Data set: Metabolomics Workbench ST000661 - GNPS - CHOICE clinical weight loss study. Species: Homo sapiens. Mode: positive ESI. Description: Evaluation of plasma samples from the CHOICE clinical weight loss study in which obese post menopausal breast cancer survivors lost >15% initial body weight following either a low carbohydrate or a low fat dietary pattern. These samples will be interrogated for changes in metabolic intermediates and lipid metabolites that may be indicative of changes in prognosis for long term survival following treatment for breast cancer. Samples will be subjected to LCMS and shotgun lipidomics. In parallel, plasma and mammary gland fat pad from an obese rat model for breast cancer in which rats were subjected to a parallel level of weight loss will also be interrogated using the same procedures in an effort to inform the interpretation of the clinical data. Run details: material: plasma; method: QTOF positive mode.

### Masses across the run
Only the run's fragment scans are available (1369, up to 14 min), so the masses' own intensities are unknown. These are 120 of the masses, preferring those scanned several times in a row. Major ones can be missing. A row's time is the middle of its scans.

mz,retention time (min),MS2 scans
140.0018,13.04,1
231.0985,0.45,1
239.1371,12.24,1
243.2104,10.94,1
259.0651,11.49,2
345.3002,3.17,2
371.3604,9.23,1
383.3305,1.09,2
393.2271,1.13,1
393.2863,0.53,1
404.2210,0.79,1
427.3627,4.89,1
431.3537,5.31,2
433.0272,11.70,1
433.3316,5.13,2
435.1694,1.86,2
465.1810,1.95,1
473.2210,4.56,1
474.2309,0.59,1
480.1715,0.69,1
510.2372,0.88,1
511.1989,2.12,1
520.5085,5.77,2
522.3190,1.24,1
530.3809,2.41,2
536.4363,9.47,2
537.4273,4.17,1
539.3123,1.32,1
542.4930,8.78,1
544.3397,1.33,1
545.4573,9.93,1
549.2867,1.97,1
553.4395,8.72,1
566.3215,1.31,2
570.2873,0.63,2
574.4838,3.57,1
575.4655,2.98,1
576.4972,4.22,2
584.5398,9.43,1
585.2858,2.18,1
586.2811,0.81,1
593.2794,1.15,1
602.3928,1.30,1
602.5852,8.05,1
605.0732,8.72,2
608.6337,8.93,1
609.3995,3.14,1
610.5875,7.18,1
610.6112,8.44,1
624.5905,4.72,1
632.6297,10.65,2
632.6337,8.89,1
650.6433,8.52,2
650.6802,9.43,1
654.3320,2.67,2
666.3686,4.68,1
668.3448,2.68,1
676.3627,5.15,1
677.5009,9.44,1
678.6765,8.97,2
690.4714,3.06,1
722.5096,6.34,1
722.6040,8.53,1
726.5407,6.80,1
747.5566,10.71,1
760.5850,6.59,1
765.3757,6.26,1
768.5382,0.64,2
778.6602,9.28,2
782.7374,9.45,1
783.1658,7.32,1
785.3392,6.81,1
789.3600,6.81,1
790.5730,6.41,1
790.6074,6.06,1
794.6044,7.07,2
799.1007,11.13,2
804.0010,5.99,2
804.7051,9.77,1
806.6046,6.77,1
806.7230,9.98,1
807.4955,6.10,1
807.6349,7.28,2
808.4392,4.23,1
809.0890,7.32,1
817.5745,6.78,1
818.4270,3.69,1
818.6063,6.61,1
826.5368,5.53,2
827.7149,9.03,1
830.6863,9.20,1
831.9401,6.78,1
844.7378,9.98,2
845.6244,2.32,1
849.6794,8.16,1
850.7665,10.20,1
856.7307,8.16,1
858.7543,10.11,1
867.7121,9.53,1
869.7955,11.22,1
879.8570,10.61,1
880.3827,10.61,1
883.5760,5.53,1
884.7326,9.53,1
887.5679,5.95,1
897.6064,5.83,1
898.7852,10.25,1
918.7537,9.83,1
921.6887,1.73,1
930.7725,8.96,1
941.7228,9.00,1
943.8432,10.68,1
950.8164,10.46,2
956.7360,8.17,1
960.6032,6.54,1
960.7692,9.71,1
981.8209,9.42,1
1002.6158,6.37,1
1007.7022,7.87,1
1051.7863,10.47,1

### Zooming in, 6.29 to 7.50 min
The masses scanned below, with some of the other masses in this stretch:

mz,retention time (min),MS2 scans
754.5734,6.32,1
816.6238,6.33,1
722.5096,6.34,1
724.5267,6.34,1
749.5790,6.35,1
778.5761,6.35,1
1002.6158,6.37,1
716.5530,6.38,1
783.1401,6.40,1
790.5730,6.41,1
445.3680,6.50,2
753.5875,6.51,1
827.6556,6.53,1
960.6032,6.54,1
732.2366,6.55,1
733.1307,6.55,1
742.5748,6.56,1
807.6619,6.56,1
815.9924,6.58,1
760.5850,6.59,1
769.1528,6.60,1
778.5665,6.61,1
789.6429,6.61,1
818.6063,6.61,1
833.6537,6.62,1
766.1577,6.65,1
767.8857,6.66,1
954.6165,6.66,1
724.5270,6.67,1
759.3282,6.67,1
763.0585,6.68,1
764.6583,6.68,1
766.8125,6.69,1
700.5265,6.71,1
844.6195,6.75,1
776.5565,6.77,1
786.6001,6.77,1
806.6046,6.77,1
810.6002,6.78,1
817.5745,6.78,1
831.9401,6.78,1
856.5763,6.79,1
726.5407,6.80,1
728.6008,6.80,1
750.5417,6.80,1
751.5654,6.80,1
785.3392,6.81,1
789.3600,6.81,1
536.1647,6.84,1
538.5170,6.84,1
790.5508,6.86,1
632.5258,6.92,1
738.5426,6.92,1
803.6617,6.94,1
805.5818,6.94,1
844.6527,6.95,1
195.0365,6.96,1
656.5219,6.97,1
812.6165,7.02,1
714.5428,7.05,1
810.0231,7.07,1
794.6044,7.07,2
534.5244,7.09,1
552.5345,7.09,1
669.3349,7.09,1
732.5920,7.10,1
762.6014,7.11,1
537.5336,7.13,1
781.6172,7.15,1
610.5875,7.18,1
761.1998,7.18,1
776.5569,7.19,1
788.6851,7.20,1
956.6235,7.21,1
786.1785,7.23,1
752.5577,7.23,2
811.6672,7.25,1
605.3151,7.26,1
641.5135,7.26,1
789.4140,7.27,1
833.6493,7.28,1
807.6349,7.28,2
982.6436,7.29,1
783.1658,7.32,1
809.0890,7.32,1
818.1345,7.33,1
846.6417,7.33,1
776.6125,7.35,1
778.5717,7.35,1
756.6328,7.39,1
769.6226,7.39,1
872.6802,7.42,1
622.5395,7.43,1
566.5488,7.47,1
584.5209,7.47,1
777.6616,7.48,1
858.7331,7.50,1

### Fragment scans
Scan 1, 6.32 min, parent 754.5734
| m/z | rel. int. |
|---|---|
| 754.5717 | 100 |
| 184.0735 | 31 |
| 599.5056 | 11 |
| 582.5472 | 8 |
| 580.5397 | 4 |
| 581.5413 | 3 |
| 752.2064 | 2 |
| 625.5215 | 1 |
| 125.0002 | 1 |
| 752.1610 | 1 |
Best ion formula, uncertain: C43H81NO7P+. Estimated probability 0.62.
Peaks: 184.0735 C5H15NO4P+; 582.5472 C36H72NO4+ loss of C7H9O3P; 599.5056 C39H67O4+; 754.5717 precursor

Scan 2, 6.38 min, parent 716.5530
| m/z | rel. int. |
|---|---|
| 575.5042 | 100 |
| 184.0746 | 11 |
Best ion formula, uncertain: C40H79NO7P+. Estimated probability 0.77.
Peaks: 575.5042 C37H67O4+

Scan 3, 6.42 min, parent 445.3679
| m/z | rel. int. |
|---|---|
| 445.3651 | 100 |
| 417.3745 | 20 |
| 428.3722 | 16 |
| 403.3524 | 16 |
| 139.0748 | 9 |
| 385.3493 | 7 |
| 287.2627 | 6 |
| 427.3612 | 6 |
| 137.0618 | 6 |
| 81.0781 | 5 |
Best ion formula, uncertain: C29H49O3+.

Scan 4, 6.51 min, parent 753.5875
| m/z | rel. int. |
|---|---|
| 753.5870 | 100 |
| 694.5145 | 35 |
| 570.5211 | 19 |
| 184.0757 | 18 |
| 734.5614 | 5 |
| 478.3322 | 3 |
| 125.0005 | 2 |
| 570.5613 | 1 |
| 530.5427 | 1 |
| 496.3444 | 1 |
Ion C41H83N2NaO6P+, likely [M+Na]+ of C41H83N2O6P; structure open. Estimated probability 0.84.
Peaks: 184.0757 C12H10NO+; 478.3322 C24H49NO6P+; 570.5211 C36H69NNaO2+ loss of C5H14NO4P; 694.5145 C38H74NNaO6P+ loss of C3H9N; 753.5870 precursor

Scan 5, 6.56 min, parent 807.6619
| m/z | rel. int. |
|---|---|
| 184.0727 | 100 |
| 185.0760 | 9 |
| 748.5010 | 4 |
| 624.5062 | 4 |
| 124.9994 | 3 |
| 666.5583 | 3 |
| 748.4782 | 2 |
Composition C44H92N2O8P+; not identified further. Estimated probability 1.00. Likely class: Glycerophospholipids.
Peaks: 184.0727 C5H15NO4P+

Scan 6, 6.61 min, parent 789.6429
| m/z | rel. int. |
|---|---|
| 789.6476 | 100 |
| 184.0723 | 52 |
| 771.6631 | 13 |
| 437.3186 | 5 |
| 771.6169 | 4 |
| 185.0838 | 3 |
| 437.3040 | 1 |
Best ion formula, uncertain: C44H90N2O7P+. A better scan would help confirm this. Estimated probability 0.68.

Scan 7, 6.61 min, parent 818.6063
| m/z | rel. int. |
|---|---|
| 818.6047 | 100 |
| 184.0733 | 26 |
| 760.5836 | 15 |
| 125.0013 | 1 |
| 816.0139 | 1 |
Ion C48H85NO7P+, likely [M+H]+ of C48H84NO7P; structure open. Estimated probability 0.88.
Peaks: 184.0733 C5H15NO4P+; 818.6047 precursor

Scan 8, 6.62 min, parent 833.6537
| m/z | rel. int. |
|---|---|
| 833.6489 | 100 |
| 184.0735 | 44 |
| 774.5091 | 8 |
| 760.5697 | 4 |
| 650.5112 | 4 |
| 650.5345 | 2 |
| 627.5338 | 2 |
Tentatively the lipid SM 44:6;O2 (C49H89N2O6P, [M+H]+). Estimated probability 0.59.
Peaks: 184.0735 C5H15NO4P+; 833.6489 precursor

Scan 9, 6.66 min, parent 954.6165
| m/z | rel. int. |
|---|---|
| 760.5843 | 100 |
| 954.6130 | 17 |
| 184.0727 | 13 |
Best ion formula, uncertain: C53H90NNaO10P+. Another ion of the same compound would help confirm this.

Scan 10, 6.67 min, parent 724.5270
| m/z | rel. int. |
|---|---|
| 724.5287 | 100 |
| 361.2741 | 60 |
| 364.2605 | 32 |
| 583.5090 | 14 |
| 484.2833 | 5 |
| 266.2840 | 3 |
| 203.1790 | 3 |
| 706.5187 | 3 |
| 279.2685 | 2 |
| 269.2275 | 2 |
Tentatively the lipid PE O-36:5 (C41H74NO7P, [M+H]+). Estimated probability 0.59.
Peaks: 203.1790 C15H23+; 266.2840 C18H36N+; 361.2741 C23H37O3+; 364.2605 C18H39NO4P+; 484.2833 C25H43NO6P+; 583.5090 C39H67O3+ loss of C2H8NO4P; 706.5187 C41H73NO6P+ loss of H2O; 724.5287 precursor

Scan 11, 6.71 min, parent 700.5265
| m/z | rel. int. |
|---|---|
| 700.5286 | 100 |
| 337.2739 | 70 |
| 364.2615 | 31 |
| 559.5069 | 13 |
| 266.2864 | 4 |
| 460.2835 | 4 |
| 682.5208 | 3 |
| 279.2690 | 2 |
Tentatively the lipid PE O-34:3 (C39H74NO7P, [M+H]+). Estimated probability 0.58.
Peaks: 337.2739 C21H37O3+; 364.2615 C18H39NO4P+; 460.2835 C23H43NO6P+; 559.5069 C37H67O3+ loss of C2H8NO4P; 682.5208 C39H73NO6P+ loss of H2O; 700.5286 precursor

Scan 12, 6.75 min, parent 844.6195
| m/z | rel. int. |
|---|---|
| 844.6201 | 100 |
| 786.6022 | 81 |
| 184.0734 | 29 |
Best ion formula, uncertain: C48H88NNaO7P+. A better scan would help confirm this.

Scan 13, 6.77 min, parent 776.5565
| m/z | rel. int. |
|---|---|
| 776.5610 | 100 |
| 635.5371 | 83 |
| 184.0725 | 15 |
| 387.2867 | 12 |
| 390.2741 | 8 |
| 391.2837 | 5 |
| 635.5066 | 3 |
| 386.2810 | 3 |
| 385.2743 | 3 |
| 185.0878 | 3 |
Composition C45H79NO7P+; not identified further.

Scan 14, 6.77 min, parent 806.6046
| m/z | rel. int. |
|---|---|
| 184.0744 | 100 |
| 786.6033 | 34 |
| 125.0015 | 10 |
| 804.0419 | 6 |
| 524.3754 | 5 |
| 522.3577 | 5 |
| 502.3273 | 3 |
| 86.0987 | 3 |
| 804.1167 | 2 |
Best ion formula, uncertain: C47H85NO7P+. Estimated probability 0.81. Likely class: Glycerophospholipids. A better scan would help confirm this.
Peaks: 184.0744 C5H15NO4P+; 522.3577 C26H53NO7P+

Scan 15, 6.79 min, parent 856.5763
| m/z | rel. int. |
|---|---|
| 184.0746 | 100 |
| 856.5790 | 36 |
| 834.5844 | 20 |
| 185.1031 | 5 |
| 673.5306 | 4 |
Best ion formula, uncertain: C48H84NNaO8P+. A better scan would help confirm this. Estimated probability 0.86.

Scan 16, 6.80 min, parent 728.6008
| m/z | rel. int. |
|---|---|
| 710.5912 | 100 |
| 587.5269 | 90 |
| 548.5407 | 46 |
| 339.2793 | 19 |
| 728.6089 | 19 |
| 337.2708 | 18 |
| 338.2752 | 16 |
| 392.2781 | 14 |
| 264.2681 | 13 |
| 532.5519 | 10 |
Ion C42H82NO8+, likely [M+H]+ of C42H81NO8; structure open. Estimated probability 0.87. Likely class: Sphingolipids.
Peaks: 264.2681 C18H34N+; 392.2781 C23H38NO4+; 548.5407 C36H70NO2+ loss of C6H12O6; 587.5269 C35H71O6+ loss of C7H11NO2; 710.5912 C42H80NO7+ loss of H2O; 728.6089 precursor

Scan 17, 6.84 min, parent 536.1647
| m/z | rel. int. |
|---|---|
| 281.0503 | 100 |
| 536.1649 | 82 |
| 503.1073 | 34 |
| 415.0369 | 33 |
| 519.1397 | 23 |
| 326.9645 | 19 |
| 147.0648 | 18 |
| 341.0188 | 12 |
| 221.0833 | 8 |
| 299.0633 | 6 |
Reads as siloxane background ion. Estimated probability 0.95.

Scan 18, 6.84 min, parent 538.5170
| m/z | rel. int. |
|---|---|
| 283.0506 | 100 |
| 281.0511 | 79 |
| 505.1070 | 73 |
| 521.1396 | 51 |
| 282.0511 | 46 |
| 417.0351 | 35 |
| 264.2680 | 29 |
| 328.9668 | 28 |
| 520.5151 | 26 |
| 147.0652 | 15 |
Composition C34H68NO3+; not identified further. Much of the strong signal is not assigned to this ion.

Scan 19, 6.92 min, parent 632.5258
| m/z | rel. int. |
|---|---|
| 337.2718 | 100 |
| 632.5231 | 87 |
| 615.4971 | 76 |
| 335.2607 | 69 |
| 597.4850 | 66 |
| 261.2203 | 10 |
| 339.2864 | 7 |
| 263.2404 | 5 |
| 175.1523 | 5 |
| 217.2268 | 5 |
Composition C39H70NO5+; not identified further. Estimated probability 1.00. Likely class: Glycerolipids.
Peaks: 261.2203 C18H29O+; 335.2607 C24H33N+•; 597.4850 C39H65O4+ loss of H2O + NH3; 615.4971 C39H67O5+ loss of NH3; 632.5231 precursor

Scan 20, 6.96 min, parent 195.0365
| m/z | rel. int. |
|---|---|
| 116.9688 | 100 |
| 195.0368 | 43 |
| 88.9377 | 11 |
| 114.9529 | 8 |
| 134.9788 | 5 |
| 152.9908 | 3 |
Reads as inorganic or metal-containing ion. Estimated probability 0.80.

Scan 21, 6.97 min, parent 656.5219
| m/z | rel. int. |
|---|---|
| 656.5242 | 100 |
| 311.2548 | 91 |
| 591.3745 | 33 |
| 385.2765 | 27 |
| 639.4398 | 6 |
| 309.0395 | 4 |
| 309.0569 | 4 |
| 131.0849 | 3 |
Composition C41H70NO5+; not identified further.

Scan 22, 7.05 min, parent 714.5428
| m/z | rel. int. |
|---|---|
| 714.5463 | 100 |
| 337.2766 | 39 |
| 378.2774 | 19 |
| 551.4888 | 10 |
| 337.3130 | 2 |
Best ion formula, uncertain: C40H77NO7P+. Estimated probability 0.78.
Peaks: 337.2766 C24H35N+•; 714.5463 precursor

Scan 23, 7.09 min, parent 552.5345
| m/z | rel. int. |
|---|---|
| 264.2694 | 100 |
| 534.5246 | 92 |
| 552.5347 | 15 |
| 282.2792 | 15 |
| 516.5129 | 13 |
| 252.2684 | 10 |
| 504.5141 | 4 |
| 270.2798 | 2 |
ceramide; Cer 18:1;O2/17:0; C35H69NO3; [M+H]+.
Peaks: 252.2684 C17H34N+; 264.2694 C18H34N+; 282.2792 C18H36NO+; 516.5129 C35H66NO+ loss of 2 H2O; 534.5246 C35H68NO2+ loss of H2O; 552.5347 precursor

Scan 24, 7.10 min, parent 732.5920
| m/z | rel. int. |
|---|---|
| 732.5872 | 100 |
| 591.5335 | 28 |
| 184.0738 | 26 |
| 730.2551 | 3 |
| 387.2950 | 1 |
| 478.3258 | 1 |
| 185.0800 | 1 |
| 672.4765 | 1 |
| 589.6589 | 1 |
Lipid: PC O-33:1 (C41H82NO7P, [M+H]+).
Peaks: 184.0738 C5H15NO4P+; 591.5335 C38H71O4+; 732.5872 precursor

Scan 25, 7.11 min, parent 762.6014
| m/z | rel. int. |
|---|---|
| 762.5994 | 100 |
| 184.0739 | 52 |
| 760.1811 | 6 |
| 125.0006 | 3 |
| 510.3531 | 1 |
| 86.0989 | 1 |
Level 3: PC 34:0 | C42H84NO8P | [M+H]+. Only the total of carbons and double bonds is known.
Peaks: 125.0006 C2H6O4P+; 184.0739 C5H15NO4P+; 762.5994 precursor

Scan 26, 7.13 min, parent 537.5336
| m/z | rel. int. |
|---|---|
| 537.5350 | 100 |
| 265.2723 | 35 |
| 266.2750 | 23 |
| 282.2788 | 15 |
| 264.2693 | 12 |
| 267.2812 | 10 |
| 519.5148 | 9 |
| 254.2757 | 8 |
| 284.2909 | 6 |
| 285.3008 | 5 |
Best ion formula, uncertain: C34H69N2O2+.

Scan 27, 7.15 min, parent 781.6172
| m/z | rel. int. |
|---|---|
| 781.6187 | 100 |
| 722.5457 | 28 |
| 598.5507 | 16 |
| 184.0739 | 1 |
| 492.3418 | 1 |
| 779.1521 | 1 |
Ion C43H87N2NaO6P+, likely [M+Na]+ of C43H87N2O6P; structure open. Estimated probability 0.96. Likely class: Sphingolipids.
Peaks: 722.5457 C40H78NNaO6P+ loss of C3H9N; 781.6187 precursor

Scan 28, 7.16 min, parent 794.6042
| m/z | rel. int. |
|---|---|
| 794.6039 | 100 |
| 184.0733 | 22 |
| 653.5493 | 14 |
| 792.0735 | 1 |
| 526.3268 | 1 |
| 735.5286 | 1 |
Ion C46H85NO7P+, likely [M+H]+ of C46H84NO7P; structure open. Estimated probability 0.84.
Peaks: 184.0733 C5H15NO4P+; 794.6039 precursor

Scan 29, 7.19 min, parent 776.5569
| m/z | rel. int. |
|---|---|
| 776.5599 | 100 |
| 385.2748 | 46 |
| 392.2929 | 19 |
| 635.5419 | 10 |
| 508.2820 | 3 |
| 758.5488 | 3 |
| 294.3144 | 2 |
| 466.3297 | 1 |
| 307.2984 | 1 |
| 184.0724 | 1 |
Tentatively the lipid PE O-40:7 (C45H78NO7P, [M+H]+). Estimated probability 0.51.
Peaks: 294.3144 C20H40N+; 385.2748 C25H37O3+; 508.2820 C27H43NO6P+; 635.5419 C43H71O3+ loss of C2H8NO4P; 758.5488 C45H77NO6P+ loss of H2O; 776.5599 precursor

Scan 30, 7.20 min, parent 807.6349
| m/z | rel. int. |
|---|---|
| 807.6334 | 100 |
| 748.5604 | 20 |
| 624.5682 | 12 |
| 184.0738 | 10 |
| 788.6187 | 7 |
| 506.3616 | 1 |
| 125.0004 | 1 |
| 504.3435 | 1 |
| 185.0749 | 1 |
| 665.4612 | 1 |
Lipid SM 40:2;O2 (C45H89N2O6P, [M+Na]+); chains and positions are not fixed. Estimated probability 0.96.
Peaks: 506.3616 C26H53NO6P+; 624.5682 C40H75NNaO2+ loss of C5H14NO4P; 748.5604 C42H80NNaO6P+ loss of C3H9N; 807.6334 precursor

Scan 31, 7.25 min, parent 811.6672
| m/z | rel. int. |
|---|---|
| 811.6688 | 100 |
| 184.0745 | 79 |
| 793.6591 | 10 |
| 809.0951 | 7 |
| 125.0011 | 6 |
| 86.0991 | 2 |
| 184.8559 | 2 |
Fragments are those of a sphingomyelin. Mass fits SM 42:3;O2, C47H91N2O6P, as [M+H]+.
Peaks: 184.0745 C5H15NO4P+; 793.6591 C47H90N2O5P+ loss of H2O; 811.6688 precursor

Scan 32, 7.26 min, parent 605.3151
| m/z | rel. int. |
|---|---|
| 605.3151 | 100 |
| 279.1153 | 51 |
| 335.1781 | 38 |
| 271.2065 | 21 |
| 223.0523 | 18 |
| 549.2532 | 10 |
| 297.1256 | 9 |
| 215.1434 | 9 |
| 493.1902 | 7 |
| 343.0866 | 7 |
Level 3: C33H50O6P2 | [M+H]+ | Bis (2,4-di-tert-butylphenyl) pentaerythritol diphosphite or isomer | CC(C)(C)c1ccc(OP2OCC3(CO2)COP(Oc2ccc(C(C)(C)C)cc2C(C)(C)C)OC3)c(C(C)(C)C)c1.
Peaks: 215.1434 C15H19O+; 223.0523 C11H12O3P+; 271.2065 C19H27O+; 279.1153 C15H20O3P+; 335.1781 C19H28O3P+; 605.3151 precursor

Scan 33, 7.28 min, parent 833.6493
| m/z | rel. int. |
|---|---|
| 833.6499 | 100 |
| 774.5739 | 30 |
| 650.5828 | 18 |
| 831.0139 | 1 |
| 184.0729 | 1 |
Appears at about the same time as scan 31, and together they fit one molecule, C47H91N2O6P, as [M+H]+ there and [M+Na]+ here. Lipid SM 42:3;O2 (C47H91N2O6P, [M+Na]+); chains and positions are not fixed. Estimated probability 1.00.
Peaks: 774.5739 C44H82NNaO6P+ loss of C3H9N; 833.6499 precursor

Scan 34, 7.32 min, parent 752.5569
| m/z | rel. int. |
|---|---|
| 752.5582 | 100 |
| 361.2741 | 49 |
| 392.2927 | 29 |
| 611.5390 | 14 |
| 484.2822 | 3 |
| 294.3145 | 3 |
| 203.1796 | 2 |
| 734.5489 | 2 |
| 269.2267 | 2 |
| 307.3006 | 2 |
Lipid PE O-38:5 (C43H78NO7P, [M+H]+); chains and positions are not fixed. Estimated probability 0.99.
Peaks: 203.1796 C15H23+; 294.3145 C20H40N+; 361.2741 C23H37O3+; 392.2927 C20H43NO4P+; 484.2822 C25H43NO6P+; 611.5390 C41H71O3+ loss of C2H8NO4P; 734.5489 C43H77NO6P+ loss of H2O; 752.5582 precursor

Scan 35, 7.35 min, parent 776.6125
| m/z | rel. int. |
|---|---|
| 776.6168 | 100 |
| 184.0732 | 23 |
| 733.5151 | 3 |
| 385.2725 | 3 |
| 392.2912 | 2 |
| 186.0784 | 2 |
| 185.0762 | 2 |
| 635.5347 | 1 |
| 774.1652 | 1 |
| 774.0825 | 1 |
phosphatidylcholine; PC 35:0; C43H86NO8P; [M+H]+.
Peaks: 184.0732 C5H15NO4P+; 392.2912 C20H43NO4P+; 776.6168 precursor

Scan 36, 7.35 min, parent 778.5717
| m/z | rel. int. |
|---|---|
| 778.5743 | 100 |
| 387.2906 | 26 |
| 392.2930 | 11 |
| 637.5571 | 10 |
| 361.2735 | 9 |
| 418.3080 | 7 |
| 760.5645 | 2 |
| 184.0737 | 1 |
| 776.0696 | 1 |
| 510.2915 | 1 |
Composition C45H81NO7P+; not identified further. Estimated probability 1.00.
Peaks: 184.0737 C5H15NO4P+; 361.2735 C23H37O3+; 387.2906 C25H39O3+; 418.3080 C22H45NO4P+; 637.5571 C43H73O3+ loss of C2H8NO4P; 760.5645 C45H79NO6P+ loss of H2O; 778.5743 precursor

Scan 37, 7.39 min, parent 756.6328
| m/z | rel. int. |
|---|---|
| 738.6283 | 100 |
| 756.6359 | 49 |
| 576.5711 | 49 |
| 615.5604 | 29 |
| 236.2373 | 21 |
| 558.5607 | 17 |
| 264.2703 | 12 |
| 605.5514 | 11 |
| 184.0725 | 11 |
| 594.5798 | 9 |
Ion C44H86NO8+, likely [M+H]+ of C44H85NO8; structure open. Estimated probability 0.98.
Peaks: 236.2373 C16H30N+; 264.2703 C18H34N+; 558.5607 C38H72NO+ loss of C6H14O7; 576.5711 C38H74NO2+ loss of C6H12O6; 594.5798 C38H76NO3+ loss of C6H10O5; 605.5514 C39H73O4+ loss of C5H13NO4; 738.6283 C44H84NO7+ loss of H2O; 756.6359 precursor

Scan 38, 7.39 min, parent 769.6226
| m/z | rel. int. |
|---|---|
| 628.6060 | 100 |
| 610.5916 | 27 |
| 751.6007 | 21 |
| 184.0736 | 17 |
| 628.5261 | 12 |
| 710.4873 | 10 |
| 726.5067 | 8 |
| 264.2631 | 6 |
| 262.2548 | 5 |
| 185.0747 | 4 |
Composition C44H86N2O6P+; not identified further. Estimated probability 0.97. Likely class: Organic phosphoric acids and derivatives.
Peaks: 184.0736 C5H15NO4P+; 610.5916 C42H76NO+; 628.6060 C42H78NO2+ loss of C2H8NO4P

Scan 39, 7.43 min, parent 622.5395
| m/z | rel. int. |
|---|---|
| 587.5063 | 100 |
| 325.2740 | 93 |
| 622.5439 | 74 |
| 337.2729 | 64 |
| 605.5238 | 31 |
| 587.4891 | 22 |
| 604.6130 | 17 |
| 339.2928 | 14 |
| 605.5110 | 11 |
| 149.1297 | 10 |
Composition C38H72NO5+; not identified further. Estimated probability 1.00.
Peaks: 325.2740 C20H37O3+; 337.2729 C21H37O3+; 339.2928 C24H37N+•; 587.5063 C38H67O4+ loss of H2O + NH3; 605.5110 C38H69O5+ loss of NH3; 622.5439 precursor

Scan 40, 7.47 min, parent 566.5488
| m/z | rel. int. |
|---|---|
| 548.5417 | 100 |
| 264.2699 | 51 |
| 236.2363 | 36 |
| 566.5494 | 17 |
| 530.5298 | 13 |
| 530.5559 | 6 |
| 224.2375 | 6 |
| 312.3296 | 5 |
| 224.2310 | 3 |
Ion C36H72NO3+, likely [M+H]+ of C36H71NO3; structure open. Estimated probability 0.99. Likely class: Sphingolipids.
Peaks: 224.2375 C15H30N+; 236.2363 C16H30N+; 264.2699 C18H34N+; 530.5298 C36H68NO+ loss of 2 H2O; 548.5417 C36H70NO2+ loss of H2O; 566.5494 precursor

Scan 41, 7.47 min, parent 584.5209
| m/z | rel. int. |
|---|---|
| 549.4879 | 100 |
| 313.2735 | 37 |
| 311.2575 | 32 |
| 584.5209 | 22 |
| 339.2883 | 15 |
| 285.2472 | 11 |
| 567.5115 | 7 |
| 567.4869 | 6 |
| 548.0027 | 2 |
DG 32:1, C35H66O5, [M+NH4]+; diacylglycerol by its class-specific fragments. Only the total of carbons and double bonds is known.
Peaks: 311.2575 C19H35O3+; 313.2735 C19H37O3+; 339.2883 C21H39O3+; 549.4879 C35H65O4+ loss of H2O + NH3; 584.5209 precursor

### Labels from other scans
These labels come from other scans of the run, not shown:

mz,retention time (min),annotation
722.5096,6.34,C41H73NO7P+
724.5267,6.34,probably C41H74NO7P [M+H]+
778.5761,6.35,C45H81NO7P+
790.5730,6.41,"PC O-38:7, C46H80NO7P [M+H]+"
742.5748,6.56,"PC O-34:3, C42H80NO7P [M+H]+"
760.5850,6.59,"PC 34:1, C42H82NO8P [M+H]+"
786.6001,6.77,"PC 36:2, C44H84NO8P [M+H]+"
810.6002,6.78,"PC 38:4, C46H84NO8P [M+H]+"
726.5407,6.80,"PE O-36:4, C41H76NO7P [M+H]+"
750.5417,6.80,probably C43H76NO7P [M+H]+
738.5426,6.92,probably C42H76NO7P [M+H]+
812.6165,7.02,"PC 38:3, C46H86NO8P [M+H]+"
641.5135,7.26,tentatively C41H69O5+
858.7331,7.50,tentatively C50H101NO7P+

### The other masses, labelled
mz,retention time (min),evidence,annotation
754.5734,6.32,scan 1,tentatively C43H81NO7P+
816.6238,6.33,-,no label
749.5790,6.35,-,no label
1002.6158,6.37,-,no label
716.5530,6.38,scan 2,tentatively C40H79NO7P+
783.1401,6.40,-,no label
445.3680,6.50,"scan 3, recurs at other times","tentatively C29H49O3+ (perhaps background, or a peak's tail)"
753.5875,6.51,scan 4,probably C41H83N2O6P [M+Na]+
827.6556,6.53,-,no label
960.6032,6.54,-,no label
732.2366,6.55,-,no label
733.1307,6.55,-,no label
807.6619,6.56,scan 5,C44H92N2O8P+
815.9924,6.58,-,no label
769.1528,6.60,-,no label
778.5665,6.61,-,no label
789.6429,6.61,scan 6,tentatively C44H90N2O7P+
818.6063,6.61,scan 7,probably C48H84NO7P [M+H]+
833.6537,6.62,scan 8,"tentatively SM 44:6;O2, C49H89N2O6P [M+H]+"
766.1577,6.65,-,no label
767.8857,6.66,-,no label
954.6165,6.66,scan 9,tentatively C53H90NNaO10P+
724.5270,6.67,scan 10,"tentatively PE O-36:5, C41H74NO7P [M+H]+"
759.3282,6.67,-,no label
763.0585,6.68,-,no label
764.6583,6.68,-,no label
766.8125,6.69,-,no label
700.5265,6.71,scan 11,"tentatively PE O-34:3, C39H74NO7P [M+H]+"
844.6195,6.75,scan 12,tentatively C48H88NNaO7P+
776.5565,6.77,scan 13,probably C45H79NO7P+
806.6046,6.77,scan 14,tentatively C47H85NO7P+
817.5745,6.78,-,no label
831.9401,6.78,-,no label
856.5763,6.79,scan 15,tentatively C48H84NNaO8P+
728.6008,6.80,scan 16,probably C42H81NO8 [M+H]+
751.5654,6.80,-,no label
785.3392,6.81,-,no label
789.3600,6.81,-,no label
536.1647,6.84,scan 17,probably a siloxane background ion
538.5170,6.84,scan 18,probably C34H68NO3+ (the spectrum may be mixed)
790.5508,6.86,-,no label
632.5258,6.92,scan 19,C39H70NO5+
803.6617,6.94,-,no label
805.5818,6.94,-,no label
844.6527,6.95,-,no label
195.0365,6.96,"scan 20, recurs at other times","probably an inorganic or metal-containing ion (perhaps background, or a peak's tail)"
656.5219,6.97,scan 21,probably C41H70NO5+
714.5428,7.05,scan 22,tentatively C40H77NO7P+
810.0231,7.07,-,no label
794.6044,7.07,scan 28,probably C46H84NO7P [M+H]+
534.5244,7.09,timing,probably [M+H-H2O]+ of the molecule that gives 552.5345 (Cer 18:1;O2/17:0)
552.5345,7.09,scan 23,"Cer 18:1;O2/17:0, C35H69NO3 [M+H]+"
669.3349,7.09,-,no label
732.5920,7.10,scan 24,"PC O-33:1, C41H82NO7P [M+H]+"
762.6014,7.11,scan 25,"PC 34:0, C42H84NO8P [M+H]+"
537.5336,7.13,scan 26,tentatively C34H69N2O2+
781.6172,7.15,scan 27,probably C43H87N2O6P [M+Na]+
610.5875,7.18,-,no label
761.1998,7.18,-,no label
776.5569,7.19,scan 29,"tentatively PE O-40:7, C45H78NO7P [M+H]+"
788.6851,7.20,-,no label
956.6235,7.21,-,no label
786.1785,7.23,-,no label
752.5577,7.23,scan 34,"PE O-38:5, C43H78NO7P [M+H]+"
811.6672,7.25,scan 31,"SM 42:3;O2, C47H91N2O6P [M+H]+"
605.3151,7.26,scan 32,"tentatively Bis (2,4-di-tert-butylphenyl) pentaerythritol diphosphite or an isomer, C33H50O6P2 [M+H]+, usually a lab contaminant"
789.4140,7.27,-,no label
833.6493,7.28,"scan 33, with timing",probably [M+Na]+ of the molecule that gives 811.6672 (SM 42:3;O2)
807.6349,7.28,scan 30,"SM 40:2;O2, C45H89N2O6P [M+Na]+"
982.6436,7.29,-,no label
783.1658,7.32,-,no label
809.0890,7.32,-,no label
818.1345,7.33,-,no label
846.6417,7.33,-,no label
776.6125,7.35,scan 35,"PC 35:0, C43H86NO8P [M+H]+"
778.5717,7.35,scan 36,C45H81NO7P+
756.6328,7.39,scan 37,probably C44H85NO8 [M+H]+
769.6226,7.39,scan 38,C44H86N2O6P+
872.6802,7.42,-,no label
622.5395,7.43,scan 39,C38H72NO5+
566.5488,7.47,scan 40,probably C36H71NO3 [M+H]+
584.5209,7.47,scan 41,"DG 32:1, C35H66O5 [M+NH4]+"
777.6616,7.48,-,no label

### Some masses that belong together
- At 7.09 min, 2 masses probably come from one molecule, Cer 18:1;O2/17:0 (C35H69NO3): 552.5345 [M+H]+ and 534.5244 [M+H-H2O]+.
- At 7.25 min, 2 masses probably come from one molecule, SM 42:3;O2 (C47H91N2O6P): 811.6672 [M+H]+ and 833.6493 [M+Na]+.